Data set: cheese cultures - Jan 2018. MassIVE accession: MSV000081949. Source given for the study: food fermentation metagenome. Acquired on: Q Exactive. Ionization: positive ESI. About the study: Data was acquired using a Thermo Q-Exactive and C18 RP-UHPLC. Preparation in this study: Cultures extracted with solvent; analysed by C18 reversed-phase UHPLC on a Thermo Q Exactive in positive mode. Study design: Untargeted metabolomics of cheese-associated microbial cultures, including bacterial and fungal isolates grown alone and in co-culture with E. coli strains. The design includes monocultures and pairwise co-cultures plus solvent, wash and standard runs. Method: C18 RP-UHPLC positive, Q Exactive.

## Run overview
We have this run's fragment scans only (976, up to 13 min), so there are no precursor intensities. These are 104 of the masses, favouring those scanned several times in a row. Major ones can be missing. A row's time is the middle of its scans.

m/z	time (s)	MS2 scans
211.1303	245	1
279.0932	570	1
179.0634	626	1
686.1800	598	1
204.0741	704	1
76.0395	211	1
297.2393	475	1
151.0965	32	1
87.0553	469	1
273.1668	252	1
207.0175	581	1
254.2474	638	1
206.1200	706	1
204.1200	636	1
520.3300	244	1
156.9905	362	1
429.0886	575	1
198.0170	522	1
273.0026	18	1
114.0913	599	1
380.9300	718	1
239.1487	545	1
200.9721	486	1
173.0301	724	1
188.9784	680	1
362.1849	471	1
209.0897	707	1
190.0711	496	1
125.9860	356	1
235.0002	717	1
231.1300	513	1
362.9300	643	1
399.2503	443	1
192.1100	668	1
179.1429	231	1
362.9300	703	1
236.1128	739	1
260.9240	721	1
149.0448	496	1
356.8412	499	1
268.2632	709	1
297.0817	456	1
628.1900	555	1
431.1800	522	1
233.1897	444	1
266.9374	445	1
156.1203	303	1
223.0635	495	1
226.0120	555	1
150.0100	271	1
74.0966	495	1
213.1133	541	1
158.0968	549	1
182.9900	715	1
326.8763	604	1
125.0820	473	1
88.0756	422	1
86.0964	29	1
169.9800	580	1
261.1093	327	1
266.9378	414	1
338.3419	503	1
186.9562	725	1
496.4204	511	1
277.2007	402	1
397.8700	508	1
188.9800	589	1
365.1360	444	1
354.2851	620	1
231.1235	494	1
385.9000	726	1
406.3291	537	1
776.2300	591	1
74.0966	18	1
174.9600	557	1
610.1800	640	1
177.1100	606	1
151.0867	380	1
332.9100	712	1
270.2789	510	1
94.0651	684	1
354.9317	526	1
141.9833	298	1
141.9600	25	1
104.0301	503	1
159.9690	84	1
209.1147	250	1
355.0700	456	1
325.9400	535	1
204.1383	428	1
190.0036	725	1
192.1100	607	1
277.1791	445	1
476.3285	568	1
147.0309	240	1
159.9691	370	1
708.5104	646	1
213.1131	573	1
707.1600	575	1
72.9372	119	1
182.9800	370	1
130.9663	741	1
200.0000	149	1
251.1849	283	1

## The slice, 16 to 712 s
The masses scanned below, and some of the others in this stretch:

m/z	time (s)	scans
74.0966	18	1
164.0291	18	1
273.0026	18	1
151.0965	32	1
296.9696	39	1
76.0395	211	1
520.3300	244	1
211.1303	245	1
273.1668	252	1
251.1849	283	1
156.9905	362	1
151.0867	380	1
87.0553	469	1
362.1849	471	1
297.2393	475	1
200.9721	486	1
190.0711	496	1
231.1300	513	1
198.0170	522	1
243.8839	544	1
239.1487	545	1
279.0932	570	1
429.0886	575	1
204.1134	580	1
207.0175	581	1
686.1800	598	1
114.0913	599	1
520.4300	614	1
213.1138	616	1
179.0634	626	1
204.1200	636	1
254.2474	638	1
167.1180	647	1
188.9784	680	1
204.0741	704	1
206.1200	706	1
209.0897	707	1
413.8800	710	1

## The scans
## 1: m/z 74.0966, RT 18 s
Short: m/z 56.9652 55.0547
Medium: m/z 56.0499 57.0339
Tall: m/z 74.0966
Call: Tentative composition C4H12N+.

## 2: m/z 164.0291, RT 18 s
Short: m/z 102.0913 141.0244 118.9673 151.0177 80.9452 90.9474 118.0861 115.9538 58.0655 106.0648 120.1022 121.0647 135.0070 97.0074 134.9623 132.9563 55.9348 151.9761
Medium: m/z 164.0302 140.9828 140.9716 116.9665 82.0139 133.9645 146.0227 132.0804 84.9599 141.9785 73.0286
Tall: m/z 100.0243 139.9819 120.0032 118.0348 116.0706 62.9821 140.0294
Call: Unassigned.

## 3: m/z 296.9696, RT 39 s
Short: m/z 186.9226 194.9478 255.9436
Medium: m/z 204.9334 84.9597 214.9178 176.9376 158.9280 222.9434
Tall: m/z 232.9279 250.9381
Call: Likely inorganic or metal-containing ion.

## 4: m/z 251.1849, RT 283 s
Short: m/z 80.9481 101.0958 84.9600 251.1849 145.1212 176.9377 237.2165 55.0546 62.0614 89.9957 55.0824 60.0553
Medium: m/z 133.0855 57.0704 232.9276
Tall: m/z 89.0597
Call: Likely Tetraethyleneglycol monobutyl ether, CCCCOCCOCCOCCOCCO (C12H26O5, [M+H]+). Likely class: Organooxygen compounds.
Chance of each structure for C12H26O5 [M+H]+: Tetraethyleneglycol monobutyl ether, CCCCOCCOCCOCCOCCO 0.78; something else 0.22
Peak assignments: 55.0546 = C4H7+; 57.0704 = C4H9+ (C8H18O5 lost); 89.0597 = C4H9O2+ (C8H18O3 lost); 101.0958 = C6H13O+ (C6H14O4 lost); 133.0855 = C6H13O3+ (C6H14O2 lost); 145.1212 = C8H17O2+ (C4H10O3 lost); 251.1849 = precursor

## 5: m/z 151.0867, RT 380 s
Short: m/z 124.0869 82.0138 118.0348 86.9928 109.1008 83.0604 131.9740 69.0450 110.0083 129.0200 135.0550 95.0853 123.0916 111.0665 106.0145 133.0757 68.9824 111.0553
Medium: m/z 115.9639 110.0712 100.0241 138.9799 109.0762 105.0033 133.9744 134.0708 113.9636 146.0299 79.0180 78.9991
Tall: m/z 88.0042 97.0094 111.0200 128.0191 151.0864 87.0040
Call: Tentative composition C8H11N2O+. This spectrum alone may not be enough to confirm it. Some main peaks are unassigned, so the spectrum may be mixed.

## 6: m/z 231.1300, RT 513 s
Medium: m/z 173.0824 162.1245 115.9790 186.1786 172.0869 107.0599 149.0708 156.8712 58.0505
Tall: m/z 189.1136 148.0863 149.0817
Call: No annotation.

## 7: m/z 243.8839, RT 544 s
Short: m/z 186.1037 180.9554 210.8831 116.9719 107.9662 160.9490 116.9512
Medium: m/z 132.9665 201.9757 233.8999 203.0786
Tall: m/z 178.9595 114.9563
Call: Likely inorganic or metal-containing ion.

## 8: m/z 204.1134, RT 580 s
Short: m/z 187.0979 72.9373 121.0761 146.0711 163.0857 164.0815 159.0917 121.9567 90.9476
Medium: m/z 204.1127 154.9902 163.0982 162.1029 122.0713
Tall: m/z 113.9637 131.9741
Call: Tentative composition C11H14N3O+. This spectrum alone may not be enough to confirm it. Some main peaks are unassigned, so the spectrum may be mixed.

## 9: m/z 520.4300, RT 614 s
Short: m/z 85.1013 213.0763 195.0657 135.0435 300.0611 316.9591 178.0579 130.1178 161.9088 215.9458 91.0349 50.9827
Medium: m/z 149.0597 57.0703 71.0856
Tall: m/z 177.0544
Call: Not annotated.

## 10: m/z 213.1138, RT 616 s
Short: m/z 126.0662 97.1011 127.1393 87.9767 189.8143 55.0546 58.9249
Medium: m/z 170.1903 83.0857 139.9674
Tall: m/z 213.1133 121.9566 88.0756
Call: Tentative composition C12H13N4+. Another ion of the same compound would help confirm this.

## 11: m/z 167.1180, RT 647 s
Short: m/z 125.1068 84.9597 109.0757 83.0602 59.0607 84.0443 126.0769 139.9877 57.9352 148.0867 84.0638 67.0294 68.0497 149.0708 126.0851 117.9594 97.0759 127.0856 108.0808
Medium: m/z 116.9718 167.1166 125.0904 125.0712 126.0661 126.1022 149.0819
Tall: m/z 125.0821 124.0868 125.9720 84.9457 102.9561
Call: Tentative composition C9H15N2O+. This spectrum alone may not be enough to confirm it.

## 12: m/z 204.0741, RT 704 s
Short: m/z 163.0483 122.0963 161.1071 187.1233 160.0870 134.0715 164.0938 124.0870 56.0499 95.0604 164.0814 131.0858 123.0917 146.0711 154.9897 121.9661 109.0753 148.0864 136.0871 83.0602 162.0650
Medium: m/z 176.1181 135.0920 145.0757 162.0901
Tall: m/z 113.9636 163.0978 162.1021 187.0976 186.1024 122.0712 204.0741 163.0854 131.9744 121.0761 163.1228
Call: No confident match or formula.

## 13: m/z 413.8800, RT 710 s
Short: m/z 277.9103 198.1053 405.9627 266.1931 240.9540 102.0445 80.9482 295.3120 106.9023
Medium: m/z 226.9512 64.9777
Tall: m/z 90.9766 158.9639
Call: Likely inorganic or metal-containing ion.

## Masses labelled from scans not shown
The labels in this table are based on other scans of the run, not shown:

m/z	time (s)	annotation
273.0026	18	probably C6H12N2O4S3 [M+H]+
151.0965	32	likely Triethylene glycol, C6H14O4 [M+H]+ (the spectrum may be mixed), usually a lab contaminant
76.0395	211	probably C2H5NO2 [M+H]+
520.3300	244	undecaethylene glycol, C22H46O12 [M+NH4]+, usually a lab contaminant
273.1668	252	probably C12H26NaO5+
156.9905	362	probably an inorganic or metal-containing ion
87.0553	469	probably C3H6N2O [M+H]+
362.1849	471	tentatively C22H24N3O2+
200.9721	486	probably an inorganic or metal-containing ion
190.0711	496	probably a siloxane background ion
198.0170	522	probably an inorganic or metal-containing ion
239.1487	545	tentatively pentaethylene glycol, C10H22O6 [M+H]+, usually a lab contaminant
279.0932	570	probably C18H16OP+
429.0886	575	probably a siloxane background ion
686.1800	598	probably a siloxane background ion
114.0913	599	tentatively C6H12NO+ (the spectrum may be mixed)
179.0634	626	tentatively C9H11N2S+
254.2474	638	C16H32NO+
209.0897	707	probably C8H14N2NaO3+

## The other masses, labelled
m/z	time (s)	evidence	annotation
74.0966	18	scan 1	tentatively C4H12N+
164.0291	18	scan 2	not assigned
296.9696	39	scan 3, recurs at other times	probably an inorganic or metal-containing ion (perhaps background, or a peak's tail)
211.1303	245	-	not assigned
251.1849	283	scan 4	likely Tetraethyleneglycol monobutyl ether, C12H26O5 [M+H]+, usually a lab contaminant
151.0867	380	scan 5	tentatively C8H11N2O+ (the spectrum may be mixed)
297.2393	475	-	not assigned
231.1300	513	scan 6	not assigned
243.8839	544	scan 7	probably an inorganic or metal-containing ion
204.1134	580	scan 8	tentatively C11H14N3O+ (the spectrum may be mixed)
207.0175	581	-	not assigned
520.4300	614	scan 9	not assigned
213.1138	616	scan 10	tentatively C12H13N4+
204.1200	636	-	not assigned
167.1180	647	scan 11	tentatively C9H15N2O+
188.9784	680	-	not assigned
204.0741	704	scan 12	not assigned
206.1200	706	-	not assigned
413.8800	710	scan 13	probably an inorganic or metal-containing ion